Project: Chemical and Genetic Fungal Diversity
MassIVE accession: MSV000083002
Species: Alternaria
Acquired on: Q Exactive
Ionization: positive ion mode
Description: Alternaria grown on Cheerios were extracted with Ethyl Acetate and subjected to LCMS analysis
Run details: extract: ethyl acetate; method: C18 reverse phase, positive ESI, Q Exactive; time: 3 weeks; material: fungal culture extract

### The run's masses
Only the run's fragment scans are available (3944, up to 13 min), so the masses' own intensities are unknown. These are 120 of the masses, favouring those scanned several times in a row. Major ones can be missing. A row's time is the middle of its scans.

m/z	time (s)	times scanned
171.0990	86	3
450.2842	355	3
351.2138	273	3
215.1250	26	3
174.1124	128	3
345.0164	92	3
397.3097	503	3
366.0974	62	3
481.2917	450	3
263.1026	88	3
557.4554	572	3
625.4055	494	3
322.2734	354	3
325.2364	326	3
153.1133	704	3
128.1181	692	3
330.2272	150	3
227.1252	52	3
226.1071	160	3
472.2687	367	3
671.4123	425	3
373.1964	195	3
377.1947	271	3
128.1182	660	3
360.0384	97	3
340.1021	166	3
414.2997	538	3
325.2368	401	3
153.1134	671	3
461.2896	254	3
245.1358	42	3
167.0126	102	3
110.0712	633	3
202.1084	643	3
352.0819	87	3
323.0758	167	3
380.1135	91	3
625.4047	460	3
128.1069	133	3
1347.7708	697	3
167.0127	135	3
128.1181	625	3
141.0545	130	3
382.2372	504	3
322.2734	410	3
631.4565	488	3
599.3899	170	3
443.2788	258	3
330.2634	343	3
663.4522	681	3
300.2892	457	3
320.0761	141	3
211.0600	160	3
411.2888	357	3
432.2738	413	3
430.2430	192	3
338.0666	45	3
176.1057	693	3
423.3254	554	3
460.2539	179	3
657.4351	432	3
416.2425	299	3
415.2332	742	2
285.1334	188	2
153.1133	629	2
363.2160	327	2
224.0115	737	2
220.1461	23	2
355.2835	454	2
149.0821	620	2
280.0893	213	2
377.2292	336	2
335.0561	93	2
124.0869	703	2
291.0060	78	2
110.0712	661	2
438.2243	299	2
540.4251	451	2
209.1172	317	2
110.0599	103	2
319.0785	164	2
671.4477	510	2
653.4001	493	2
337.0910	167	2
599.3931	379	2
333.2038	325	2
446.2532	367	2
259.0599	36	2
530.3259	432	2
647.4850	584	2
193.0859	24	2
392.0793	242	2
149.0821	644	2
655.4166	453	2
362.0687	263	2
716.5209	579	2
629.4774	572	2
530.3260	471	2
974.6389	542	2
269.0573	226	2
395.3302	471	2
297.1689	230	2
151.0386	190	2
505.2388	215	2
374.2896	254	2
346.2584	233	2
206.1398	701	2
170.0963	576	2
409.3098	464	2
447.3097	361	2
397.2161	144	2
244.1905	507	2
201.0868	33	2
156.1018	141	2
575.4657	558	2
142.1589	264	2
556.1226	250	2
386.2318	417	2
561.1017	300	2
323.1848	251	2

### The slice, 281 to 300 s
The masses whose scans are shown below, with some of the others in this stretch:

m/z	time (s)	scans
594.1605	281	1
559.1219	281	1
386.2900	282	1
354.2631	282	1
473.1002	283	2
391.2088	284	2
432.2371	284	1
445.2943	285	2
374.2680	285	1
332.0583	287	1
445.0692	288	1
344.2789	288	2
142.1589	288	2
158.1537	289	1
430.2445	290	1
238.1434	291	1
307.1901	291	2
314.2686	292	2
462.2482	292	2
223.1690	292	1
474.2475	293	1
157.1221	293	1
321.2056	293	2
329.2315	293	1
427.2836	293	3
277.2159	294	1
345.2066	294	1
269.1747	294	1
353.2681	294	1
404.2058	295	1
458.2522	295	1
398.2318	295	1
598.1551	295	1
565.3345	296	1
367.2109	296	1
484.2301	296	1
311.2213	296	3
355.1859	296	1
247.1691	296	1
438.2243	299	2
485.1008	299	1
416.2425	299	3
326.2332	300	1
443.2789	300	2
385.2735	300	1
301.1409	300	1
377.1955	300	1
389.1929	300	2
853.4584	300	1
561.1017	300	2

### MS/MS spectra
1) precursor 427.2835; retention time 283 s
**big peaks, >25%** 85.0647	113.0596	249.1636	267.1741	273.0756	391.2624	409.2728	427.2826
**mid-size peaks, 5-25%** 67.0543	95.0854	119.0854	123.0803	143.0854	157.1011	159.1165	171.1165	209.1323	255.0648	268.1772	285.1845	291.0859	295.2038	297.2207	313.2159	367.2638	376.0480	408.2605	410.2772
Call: Composition C27H39O4+; not identified further.
Peaks: m/z 67.0543 C5H7+; m/z 85.0647 C5H9O+; m/z 95.0854 C7H11+; m/z 113.0596 C6H9O2+; m/z 119.0854 C9H11+; m/z 123.0803 C8H11O+; m/z 143.0854 C11H11+; m/z 157.1011 C12H13+; m/z 159.1165 C12H15+; m/z 171.1165 C13H15+; m/z 209.1323 C16H17+; m/z 249.1636 C19H21+; m/z 267.1741 C19H23O+; m/z 285.1845 C19H25O2+; m/z 297.2207 C21H29O+; m/z 313.2159 C21H29O2+; m/z 367.2638 C25H35O2+ (loss of C2H4O2); m/z 391.2624 C27H35O2+ (loss of 2 H2O); m/z 409.2728 C27H37O3+ (loss of H2O); m/z 427.2826 C27H39O4+ (precursor)

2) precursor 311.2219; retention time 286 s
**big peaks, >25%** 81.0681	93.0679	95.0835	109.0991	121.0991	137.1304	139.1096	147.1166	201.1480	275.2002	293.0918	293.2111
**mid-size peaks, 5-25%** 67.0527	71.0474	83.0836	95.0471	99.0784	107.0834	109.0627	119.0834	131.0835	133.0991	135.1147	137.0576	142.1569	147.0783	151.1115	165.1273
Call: Composition C18H31O4+; not identified further. Some main peaks are unassigned, so the spectrum may be mixed.

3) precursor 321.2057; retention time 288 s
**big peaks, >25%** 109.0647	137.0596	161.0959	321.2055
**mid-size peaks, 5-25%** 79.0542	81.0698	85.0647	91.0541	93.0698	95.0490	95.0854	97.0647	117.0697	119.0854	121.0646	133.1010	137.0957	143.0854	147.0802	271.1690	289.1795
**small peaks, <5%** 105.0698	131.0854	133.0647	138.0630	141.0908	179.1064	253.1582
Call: Composition C19H29O4+; not identified further.
Peaks: m/z 79.0542 C6H7+; m/z 81.0698 C6H9+; m/z 85.0647 C5H9O+; m/z 91.0541 C7H7+; m/z 93.0698 C7H9+; m/z 95.0490 C6H7O+; m/z 95.0854 C7H11+; m/z 97.0647 C6H9O+; m/z 105.0698 C8H9+; m/z 109.0647 C7H9O+; m/z 117.0697 C9H9+; m/z 119.0854 C9H11+; m/z 121.0646 C8H9O+; m/z 131.0854 C10H11+; m/z 133.0647 C9H9O+; m/z 133.1010 C10H13+; m/z 137.0596 C8H9O2+; m/z 137.0957 C9H13O+; m/z 141.0908 C8H13O2+; m/z 143.0854 C11H11+; m/z 147.0802 C10H11O+; m/z 161.0959 C11H13O+; m/z 179.1064 C11H15O2+; m/z 271.1690 C18H23O2+; m/z 289.1795 C18H25O3+ (loss of CH4O); m/z 321.2055 C19H29O4+ (precursor)

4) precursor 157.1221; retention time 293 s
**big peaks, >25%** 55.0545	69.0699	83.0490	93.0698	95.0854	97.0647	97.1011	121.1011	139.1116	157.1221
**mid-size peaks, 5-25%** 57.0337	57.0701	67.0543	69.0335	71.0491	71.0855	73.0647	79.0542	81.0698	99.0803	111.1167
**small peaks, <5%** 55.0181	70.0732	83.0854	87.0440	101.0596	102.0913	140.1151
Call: Composition C9H17O2+; not identified further. Class: Lactones.
Peaks: m/z 55.0181 C3H3O+; m/z 55.0545 C4H7+; m/z 57.0337 C3H5O+; m/z 57.0701 C4H9+; m/z 67.0543 C5H7+ (loss of C4H10O2); m/z 69.0335 C4H5O+ (loss of C5H12O); m/z 69.0699 C5H9+ (loss of C4H8O2); m/z 71.0491 C4H7O+ (loss of C5H10O); m/z 71.0855 C5H11+ (loss of C4H6O2); m/z 73.0647 C4H9O+ (loss of C5H8O); m/z 79.0542 C6H7+; m/z 81.0698 C6H9+ (loss of C3H8O2); m/z 83.0490 C5H7O+ (loss of C4H10O); m/z 93.0698 C7H9+; m/z 95.0854 C7H11+ (loss of C2H6O2); m/z 97.0647 C6H9O+ (loss of C3H8O); m/z 97.1011 C7H13+ (loss of C2H4O2); m/z 99.0803 C6H11O+ (loss of C3H6O); m/z 101.0596 C5H9O2+ (loss of C4H8); m/z 111.1167 C8H15+ (loss of CH2O2); m/z 139.1116 C9H15O+ (loss of H2O); m/z 157.1221 C9H17O2+ (precursor)

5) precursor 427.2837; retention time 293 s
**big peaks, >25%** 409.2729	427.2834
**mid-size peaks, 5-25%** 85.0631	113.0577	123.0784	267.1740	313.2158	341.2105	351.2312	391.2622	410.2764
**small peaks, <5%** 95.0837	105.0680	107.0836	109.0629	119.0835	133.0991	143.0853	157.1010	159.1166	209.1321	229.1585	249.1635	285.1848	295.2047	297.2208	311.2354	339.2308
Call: Composition C27H39O4+; not identified further.
Peaks: m/z 267.1740 C19H23O+; m/z 285.1848 C19H25O2+; m/z 313.2158 C21H29O2+; m/z 341.2105 C22H29O3+ (loss of C5H10O); m/z 351.2312 C24H31O2+ (loss of C3H8O2); m/z 391.2622 C27H35O2+ (loss of 2 H2O); m/z 409.2729 C27H37O3+ (loss of H2O); m/z 427.2834 C27H39O4+ (precursor)

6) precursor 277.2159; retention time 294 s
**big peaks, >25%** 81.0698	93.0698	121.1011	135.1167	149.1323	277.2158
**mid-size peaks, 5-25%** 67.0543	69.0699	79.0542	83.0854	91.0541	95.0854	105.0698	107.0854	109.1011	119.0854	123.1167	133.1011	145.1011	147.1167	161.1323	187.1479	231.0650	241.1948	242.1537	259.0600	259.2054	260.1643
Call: Composition C18H29O2+; not identified further.
Peaks: m/z 67.0543 C5H7+; m/z 69.0699 C5H9+; m/z 79.0542 C6H7+; m/z 81.0698 C6H9+; m/z 83.0854 C6H11+; m/z 91.0541 C7H7+; m/z 93.0698 C7H9+; m/z 95.0854 C7H11+; m/z 105.0698 C8H9+; m/z 107.0854 C8H11+; m/z 109.1011 C8H13+; m/z 119.0854 C9H11+; m/z 123.1167 C9H15+; m/z 133.1011 C10H13+; m/z 135.1167 C10H15+; m/z 145.1011 C11H13+; m/z 147.1167 C11H15+; m/z 149.1323 C11H17+; m/z 161.1323 C12H17+; m/z 187.1479 C14H19+ (loss of C4H10O2); m/z 241.1948 C18H25+ (loss of 2 H2O); m/z 259.2054 C18H27O+ (loss of H2O); m/z 277.2158 C18H29O2+ (precursor)

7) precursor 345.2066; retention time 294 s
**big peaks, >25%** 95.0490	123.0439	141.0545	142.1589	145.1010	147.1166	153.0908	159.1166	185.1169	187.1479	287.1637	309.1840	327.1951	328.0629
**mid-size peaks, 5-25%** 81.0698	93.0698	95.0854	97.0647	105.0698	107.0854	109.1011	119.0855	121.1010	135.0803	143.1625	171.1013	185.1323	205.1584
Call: Neutral losses: H2O to 327.1951. Low-mass fragments fit 171.1013 C9H15O3+, 159.1166 C12H15+, 147.1166 C11H15+, 145.1010 C11H13+, 142.1589 C9H20N+, 141.0545 C7H9O3+, 135.0803 C9H11O+, 123.0439 C7H7O2+, 119.0855 C9H11+, 109.1011 C8H13+, 107.0854 C8H11+, 105.0698 C8H9+, 97.0647 C6H9O+, 95.0854 C7H11+, 95.0490 C6H7O+, 93.0698 C7H9+, 81.0698 C6H9+.

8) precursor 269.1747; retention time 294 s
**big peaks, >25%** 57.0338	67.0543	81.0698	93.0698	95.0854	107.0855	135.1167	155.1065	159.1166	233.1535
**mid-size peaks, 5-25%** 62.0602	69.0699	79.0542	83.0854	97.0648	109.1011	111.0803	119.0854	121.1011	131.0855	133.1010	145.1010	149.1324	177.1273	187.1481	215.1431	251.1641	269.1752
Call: Composition C15H25O4+; not identified further.
Peaks: m/z 57.0338 C3H5O+; m/z 67.0543 C5H7+; m/z 69.0699 C5H9+; m/z 79.0542 C6H7+; m/z 81.0698 C6H9+; m/z 83.0854 C6H11+; m/z 93.0698 C7H9+; m/z 95.0854 C7H11+; m/z 97.0648 C6H9O+; m/z 107.0855 C8H11+; m/z 109.1011 C8H13+; m/z 111.0803 C7H11O+; m/z 119.0854 C9H11+; m/z 131.0855 C10H11+; m/z 133.1010 C10H13+; m/z 135.1167 C10H15+; m/z 145.1010 C11H13+; m/z 149.1324 C11H17+; m/z 155.1065 C9H15O2+; m/z 159.1166 C12H15+; m/z 177.1273 C12H17O+ (loss of C3H8O3); m/z 187.1481 C14H19+; m/z 215.1431 C15H19O+ (loss of 3 H2O); m/z 233.1535 C15H21O2+ (loss of 2 H2O); m/z 251.1641 C15H23O3+ (loss of H2O); m/z 269.1752 C15H25O4+ (precursor)

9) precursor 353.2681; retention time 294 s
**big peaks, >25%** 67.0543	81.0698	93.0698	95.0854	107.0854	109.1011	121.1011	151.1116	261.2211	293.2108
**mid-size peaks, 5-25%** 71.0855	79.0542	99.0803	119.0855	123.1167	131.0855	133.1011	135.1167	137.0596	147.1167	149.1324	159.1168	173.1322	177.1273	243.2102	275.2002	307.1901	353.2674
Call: A weak lead: MG 18:3, C21H36O4, [M+H]+.
Peaks: m/z 67.0543 C5H7+; m/z 71.0855 C5H11+; m/z 79.0542 C6H7+; m/z 81.0698 C6H9+; m/z 93.0698 C7H9+; m/z 95.0854 C7H11+; m/z 99.0803 C6H11O+; m/z 107.0854 C8H11+; m/z 109.1011 C8H13+; m/z 119.0855 C9H11+; m/z 123.1167 C9H15+; m/z 131.0855 C10H11+; m/z 133.1011 C10H13+; m/z 135.1167 C10H15+; m/z 137.0596 C8H9O2+; m/z 147.1167 C11H15+; m/z 149.1324 C11H17+; m/z 151.1116 C10H15O+; m/z 159.1168 C12H15+; m/z 173.1322 C13H17+; m/z 177.1273 C12H17O+; m/z 243.2102 C18H27+; m/z 261.2211 C18H29O+ (loss of C3H8O3); m/z 275.2002 C18H27O2+; m/z 293.2108 C18H29O3+ (loss of C3H8O); m/z 353.2674 C21H37O4+ (precursor)

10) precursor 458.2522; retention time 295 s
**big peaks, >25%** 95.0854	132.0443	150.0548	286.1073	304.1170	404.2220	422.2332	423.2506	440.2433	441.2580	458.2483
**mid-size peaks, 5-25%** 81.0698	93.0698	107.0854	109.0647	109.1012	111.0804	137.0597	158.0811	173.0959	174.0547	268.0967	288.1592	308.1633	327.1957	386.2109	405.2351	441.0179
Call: Ion formula probably C26H36NO6+.
Peaks: m/z 81.0698 C6H9+; m/z 93.0698 C7H9+; m/z 95.0854 C7H11+; m/z 107.0854 C8H11+; m/z 109.0647 C7H9O+; m/z 109.1012 C8H13+; m/z 111.0804 C7H11O+; m/z 132.0443 C8H6NO+; m/z 137.0597 C8H9O2+; m/z 150.0548 C8H8NO2+; m/z 158.0811 C7H12NO3+; m/z 173.0959 C12H13O+; m/z 174.0547 C10H8NO2+; m/z 268.0967 C16H14NO3+; m/z 286.1073 C16H16NO4+; m/z 288.1592 C17H22NO3+; m/z 304.1170 C16H18NO5+; m/z 308.1633 C20H22NO2+; m/z 327.1957 C21H27O3+; m/z 386.2109 C26H28NO2+; m/z 404.2220 C26H30NO3+ (loss of 3 H2O); m/z 422.2332 C26H32NO4+ (loss of 2 H2O); m/z 440.2433 C26H34NO5+ (loss of H2O); m/z 458.2483 C26H36NO6+ (precursor)

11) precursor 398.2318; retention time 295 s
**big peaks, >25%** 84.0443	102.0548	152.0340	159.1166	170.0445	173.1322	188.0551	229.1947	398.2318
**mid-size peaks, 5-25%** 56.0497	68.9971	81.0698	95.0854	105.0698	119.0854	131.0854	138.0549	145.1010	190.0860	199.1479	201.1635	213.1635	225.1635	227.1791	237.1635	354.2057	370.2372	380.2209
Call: Ion C24H32NO4+, likely [M+H]+ of C24H31NO4; structure open. Class: Pyrrolines.
Peaks: m/z 56.0497 C3H6N+; m/z 68.9971 C3HO2+; m/z 81.0698 C6H9+; m/z 84.0443 C4H6NO+; m/z 95.0854 C7H11+; m/z 102.0548 C4H8NO2+; m/z 105.0698 C8H9+; m/z 119.0854 C9H11+; m/z 131.0854 C10H11+; m/z 138.0549 C7H8NO2+; m/z 145.1010 C11H13+; m/z 152.0340 C7H6NO3+; m/z 159.1166 C12H15+; m/z 170.0445 C7H8NO4+; m/z 173.1322 C13H17+; m/z 190.0860 C11H12NO2+; m/z 199.1479 C15H19+; m/z 201.1635 C15H21+; m/z 213.1635 C16H21+; m/z 225.1635 C17H21+; m/z 227.1791 C17H23+; m/z 229.1947 C17H25+; m/z 237.1635 C18H21+; m/z 354.2057 C22H28NO3+ (loss of C2H4O); m/z 370.2372 C23H32NO3+ (loss of CO); m/z 380.2209 C24H30NO3+ (loss of H2O); m/z 398.2318 C24H32NO4+ (precursor)
Chance of each structure for C24H31NO4 [M+H]+: 0.15 Altercrasin E, CC=CC1C=C2C=CC3CC(C)CCC3C2(C)C(=O)C12C(=O)NC(C(C)O)C2=O; 0.10 CC=CC=CC1C=CC2CC(C)C=CC2C1(C)C(O)=C1C(=O)NC(C(C)O)C1=O (in silico); 0.75 not listed

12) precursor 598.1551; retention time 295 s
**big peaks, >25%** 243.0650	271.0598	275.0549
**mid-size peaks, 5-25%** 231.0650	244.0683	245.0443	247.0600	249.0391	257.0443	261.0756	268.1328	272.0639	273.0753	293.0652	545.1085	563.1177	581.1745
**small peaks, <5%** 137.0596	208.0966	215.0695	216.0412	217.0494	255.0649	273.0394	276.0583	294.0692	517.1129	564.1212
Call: Ion C29H28NO13+, likely [M+NH4]+ of C29H24O13; structure open.
Peaks: m/z 231.0650 C13H11O4+; m/z 243.0650 C14H11O4+; m/z 245.0443 C13H9O5+; m/z 247.0600 C13H11O5+; m/z 249.0391 C12H9O6+; m/z 257.0443 C14H9O5+; m/z 261.0756 C14H13O5+; m/z 268.1328 C17H18NO2+; m/z 271.0598 C15H11O5+; m/z 273.0753 C15H13O5+; m/z 275.0549 C14H11O6+; m/z 293.0652 C14H13O7+; m/z 545.1085 C29H21O11+ (loss of 2 H2O + NH3); m/z 563.1177 C29H23O12+ (loss of H2O + NH3)

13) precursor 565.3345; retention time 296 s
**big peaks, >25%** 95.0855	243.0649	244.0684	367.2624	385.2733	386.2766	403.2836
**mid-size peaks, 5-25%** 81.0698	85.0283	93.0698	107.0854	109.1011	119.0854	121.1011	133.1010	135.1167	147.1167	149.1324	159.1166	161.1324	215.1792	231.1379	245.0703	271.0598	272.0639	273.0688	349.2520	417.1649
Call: Low-mass fragments fit 161.1324 C12H17+, 159.1166 C12H15+, 149.1324 C11H17+, 147.1167 C11H15+, 135.1167 C10H15+, 133.1010 C10H13+, 119.0854 C9H11+, 109.1011 C8H13+, 107.0854 C8H11+, 95.0855 C7H11+, 93.0698 C7H9+, 85.0283 C4H5O2+, 81.0698 C6H9+.

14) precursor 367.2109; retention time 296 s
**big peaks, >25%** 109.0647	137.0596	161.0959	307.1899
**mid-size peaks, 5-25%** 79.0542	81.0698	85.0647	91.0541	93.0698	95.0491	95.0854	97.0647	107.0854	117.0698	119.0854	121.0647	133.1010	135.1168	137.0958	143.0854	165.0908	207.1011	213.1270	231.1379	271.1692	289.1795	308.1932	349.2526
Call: Composition C20H31O6+; not identified further.
Peaks: m/z 79.0542 C6H7+; m/z 81.0698 C6H9+; m/z 85.0647 C5H9O+; m/z 91.0541 C7H7+; m/z 93.0698 C7H9+; m/z 95.0491 C6H7O+; m/z 95.0854 C7H11+; m/z 97.0647 C6H9O+; m/z 107.0854 C8H11+; m/z 109.0647 C7H9O+; m/z 117.0698 C9H9+; m/z 119.0854 C9H11+; m/z 121.0647 C8H9O+; m/z 133.1010 C10H13+; m/z 135.1168 C10H15+; m/z 137.0596 C8H9O2+; m/z 137.0958 C9H13O+; m/z 143.0854 C11H11+; m/z 161.0959 C11H13O+; m/z 165.0908 C10H13O2+; m/z 207.1011 C12H15O3+; m/z 231.1379 C15H19O2+; m/z 271.1692 C18H23O2+; m/z 289.1795 C18H25O3+ (loss of C2H6O3); m/z 307.1899 C18H27O4+ (loss of C2H4O2)

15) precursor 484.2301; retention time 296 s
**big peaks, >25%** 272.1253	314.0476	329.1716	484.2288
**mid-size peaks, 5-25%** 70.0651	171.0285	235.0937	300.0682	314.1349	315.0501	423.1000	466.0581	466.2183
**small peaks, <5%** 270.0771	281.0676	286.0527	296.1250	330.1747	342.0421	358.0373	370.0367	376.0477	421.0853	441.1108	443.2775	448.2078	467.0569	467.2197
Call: Composition C25H35NNaO7+; not identified further. A better scan would help confirm this.

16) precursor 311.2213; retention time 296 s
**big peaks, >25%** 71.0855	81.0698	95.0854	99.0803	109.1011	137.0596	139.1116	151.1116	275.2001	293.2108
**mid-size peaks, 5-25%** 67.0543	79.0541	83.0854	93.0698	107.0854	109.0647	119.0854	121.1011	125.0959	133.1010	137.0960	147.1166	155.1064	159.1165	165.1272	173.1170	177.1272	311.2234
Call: Composition C18H31O4+; not identified further.
Peaks: m/z 67.0543 C5H7+; m/z 71.0855 C5H11+; m/z 79.0541 C6H7+; m/z 81.0698 C6H9+; m/z 83.0854 C6H11+; m/z 93.0698 C7H9+; m/z 95.0854 C7H11+; m/z 99.0803 C6H11O+; m/z 107.0854 C8H11+; m/z 109.0647 C7H9O+; m/z 109.1011 C8H13+; m/z 119.0854 C9H11+; m/z 125.0959 C8H13O+; m/z 133.1010 C10H13+; m/z 137.0596 C8H9O2+; m/z 137.0960 C9H13O+; m/z 139.1116 C9H15O+; m/z 147.1166 C11H15+; m/z 151.1116 C10H15O+; m/z 155.1064 C9H15O2+; m/z 159.1165 C12H15+; m/z 165.1272 C11H17O+; m/z 173.1170 C9H17O3+; m/z 177.1272 C12H17O+; m/z 275.2001 C18H27O2+ (loss of 2 H2O); m/z 293.2108 C18H29O3+ (loss of H2O); m/z 311.2234 C18H31O4+ (precursor)

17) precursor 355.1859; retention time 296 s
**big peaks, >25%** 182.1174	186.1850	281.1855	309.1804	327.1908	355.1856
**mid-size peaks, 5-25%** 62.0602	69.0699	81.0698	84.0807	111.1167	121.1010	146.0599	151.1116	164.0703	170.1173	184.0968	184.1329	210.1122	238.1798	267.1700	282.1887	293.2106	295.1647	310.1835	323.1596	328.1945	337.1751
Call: Ion C17H27N2O6+, likely [M+H]+ of C17H26N2O6; structure open.
Peaks: m/z 62.0602 C2H8NO+; m/z 69.0699 C5H9+; m/z 81.0698 C6H9+; m/z 84.0807 C5H10N+; m/z 111.1167 C8H15+; m/z 146.0599 C9H8NO+; m/z 151.1116 C10H15O+; m/z 164.0703 C9H10NO2+; m/z 170.1173 C9H16NO2+; m/z 182.1174 C10H16NO2+; m/z 184.0968 C9H14NO3+; m/z 184.1329 C10H18NO2+; m/z 186.1850 C11H24NO+; m/z 210.1122 C11H16NO3+; m/z 238.1798 C14H24NO2+; m/z 267.1700 C14H23N2O3+ (loss of C3H4O3); m/z 281.1855 C15H25N2O3+ (loss of C2H2O3); m/z 295.1647 C15H23N2O4+ (loss of C2H4O2); m/z 309.1804 C16H25N2O4+ (loss of CH2O2); m/z 323.1596 C16H23N2O5+ (loss of CH4O); m/z 327.1908 C16H27N2O5+ (loss of CO); m/z 337.1751 C17H25N2O5+ (loss of H2O); m/z 355.1856 C17H27N2O6+ (precursor)

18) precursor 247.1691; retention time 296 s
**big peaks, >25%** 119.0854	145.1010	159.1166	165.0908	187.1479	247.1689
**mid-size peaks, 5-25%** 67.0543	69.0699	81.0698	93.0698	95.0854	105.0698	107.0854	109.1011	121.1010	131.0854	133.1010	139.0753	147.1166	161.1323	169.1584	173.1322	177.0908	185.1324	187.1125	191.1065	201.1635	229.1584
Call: Composition C16H23O2+; not identified further.
Peaks: m/z 67.0543 C5H7+; m/z 69.0699 C5H9+; m/z 81.0698 C6H9+; m/z 93.0698 C7H9+; m/z 95.0854 C7H11+; m/z 105.0698 C8H9+; m/z 107.0854 C8H11+; m/z 109.1011 C8H13+; m/z 119.0854 C9H11+; m/z 131.0854 C10H11+; m/z 133.1010 C10H13+; m/z 139.0753 C8H11O2+; m/z 145.1010 C11H13+; m/z 147.1166 C11H15+; m/z 159.1166 C12H15+ (loss of C4H8O2); m/z 161.1323 C12H17+ (loss of C4H6O2); m/z 165.0908 C10H13O2+ (loss of C6H10); m/z 173.1322 C13H17+ (loss of C3H6O2); m/z 177.0908 C11H13O2+ (loss of C5H10); m/z 185.1324 C14H17+ (loss of C2H6O2); m/z 187.1125 C13H15O+ (loss of C3H8O); m/z 187.1479 C14H19+ (loss of C2H4O2); m/z 191.1065 C12H15O2+ (loss of C4H8); m/z 201.1635 C15H21+ (loss of CH2O2); m/z 229.1584 C16H21O+ (loss of H2O); m/z 247.1689 C16H23O2+ (precursor)

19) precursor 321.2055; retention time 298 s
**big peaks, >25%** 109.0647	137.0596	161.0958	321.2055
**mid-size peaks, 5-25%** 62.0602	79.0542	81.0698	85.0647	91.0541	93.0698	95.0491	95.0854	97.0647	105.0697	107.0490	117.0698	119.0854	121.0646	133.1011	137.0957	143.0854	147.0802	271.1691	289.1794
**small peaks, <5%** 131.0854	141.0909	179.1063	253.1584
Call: Composition C19H29O4+; not identified further.
Peaks: m/z 79.0542 C6H7+; m/z 81.0698 C6H9+; m/z 85.0647 C5H9O+; m/z 91.0541 C7H7+; m/z 93.0698 C7H9+; m/z 95.0491 C6H7O+; m/z 95.0854 C7H11+; m/z 97.0647 C6H9O+; m/z 105.0697 C8H9+; m/z 107.0490 C7H7O+; m/z 109.0647 C7H9O+; m/z 117.0698 C9H9+; m/z 119.0854 C9H11+; m/z 121.0646 C8H9O+; m/z 131.0854 C10H11+; m/z 133.1011 C10H13+; m/z 137.0596 C8H9O2+; m/z 137.0957 C9H13O+; m/z 141.0909 C8H13O2+; m/z 143.0854 C11H11+; m/z 147.0802 C10H11O+; m/z 161.0958 C11H13O+; m/z 179.1063 C11H15O2+; m/z 253.1584 C18H21O+; m/z 271.1691 C18H23O2+; m/z 289.1794 C18H25O3+ (loss of CH4O); m/z 321.2055 C19H29O4+ (precursor)

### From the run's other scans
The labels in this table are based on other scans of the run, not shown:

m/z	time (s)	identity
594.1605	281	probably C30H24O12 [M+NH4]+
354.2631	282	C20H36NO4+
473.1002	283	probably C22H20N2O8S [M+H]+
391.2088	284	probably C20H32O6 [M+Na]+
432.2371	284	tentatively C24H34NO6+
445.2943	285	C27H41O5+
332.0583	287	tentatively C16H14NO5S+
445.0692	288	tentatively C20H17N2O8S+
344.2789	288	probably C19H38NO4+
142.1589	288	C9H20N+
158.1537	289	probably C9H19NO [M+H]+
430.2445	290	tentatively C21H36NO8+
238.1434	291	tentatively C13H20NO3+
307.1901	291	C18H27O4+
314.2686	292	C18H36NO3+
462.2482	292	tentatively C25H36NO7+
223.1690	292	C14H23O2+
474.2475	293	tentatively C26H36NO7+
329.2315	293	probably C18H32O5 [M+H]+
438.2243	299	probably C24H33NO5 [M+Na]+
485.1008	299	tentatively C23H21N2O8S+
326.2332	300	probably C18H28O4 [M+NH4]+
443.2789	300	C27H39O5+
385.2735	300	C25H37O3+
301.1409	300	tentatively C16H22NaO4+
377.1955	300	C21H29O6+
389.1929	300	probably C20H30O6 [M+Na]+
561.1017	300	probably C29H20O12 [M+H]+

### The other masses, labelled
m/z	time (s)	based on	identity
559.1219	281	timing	probably [M+H-H2O]+ of the molecule that gives 594.1605 (C30H24O12)
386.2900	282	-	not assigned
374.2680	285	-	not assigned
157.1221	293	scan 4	C9H17O2+
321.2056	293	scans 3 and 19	C19H29O4+
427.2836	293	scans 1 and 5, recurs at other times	C27H39O4+ (perhaps background, or a peak's tail)
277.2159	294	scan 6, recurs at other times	C18H29O2+ (perhaps background, or a peak's tail)
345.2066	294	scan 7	not assigned
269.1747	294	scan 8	C15H25O4+
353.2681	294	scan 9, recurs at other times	tentatively MG 18:3, C21H36O4 [M+H]+ (perhaps background, or a peak's tail)
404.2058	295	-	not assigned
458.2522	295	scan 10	tentatively C26H36NO6+
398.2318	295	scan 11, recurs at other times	probably C24H31NO4 [M+H]+ (perhaps background, or a peak's tail)
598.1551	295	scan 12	probably C29H24O13 [M+NH4]+
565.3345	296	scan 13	not assigned
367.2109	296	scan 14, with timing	probably [M+H]+ of the molecule that gives 389.1929 (C20H30O6)
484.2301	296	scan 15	probably C25H35NNaO7+
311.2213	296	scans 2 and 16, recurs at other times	probably C18H31O4+ (the spectrum may be mixed) (perhaps background, or a peak's tail)
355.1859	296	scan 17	probably C17H26N2O6 [M+H]+
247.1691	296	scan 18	C16H23O2+
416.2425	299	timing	probably [M+H]+ of the molecule that gives 438.2243 (C24H33NO5)
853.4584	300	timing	probably [2M+Na]+ of the molecule that gives 438.2243 (C24H33NO5)

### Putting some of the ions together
- At 281 s, 2 masses probably come from one molecule, C30H24O12: 594.1605 [M+NH4]+ and 559.1219 [M+H-H2O]+.
- At 299 s, 3 masses probably come from one molecule, C24H33NO5: 438.2243 [M+Na]+, 416.2425 [M+H]+ and 853.4584 [2M+Na]+.
- At 300 s, 2 masses probably come from one molecule, C20H30O6: 389.1929 [M+Na]+ and 367.2109 [M+H]+.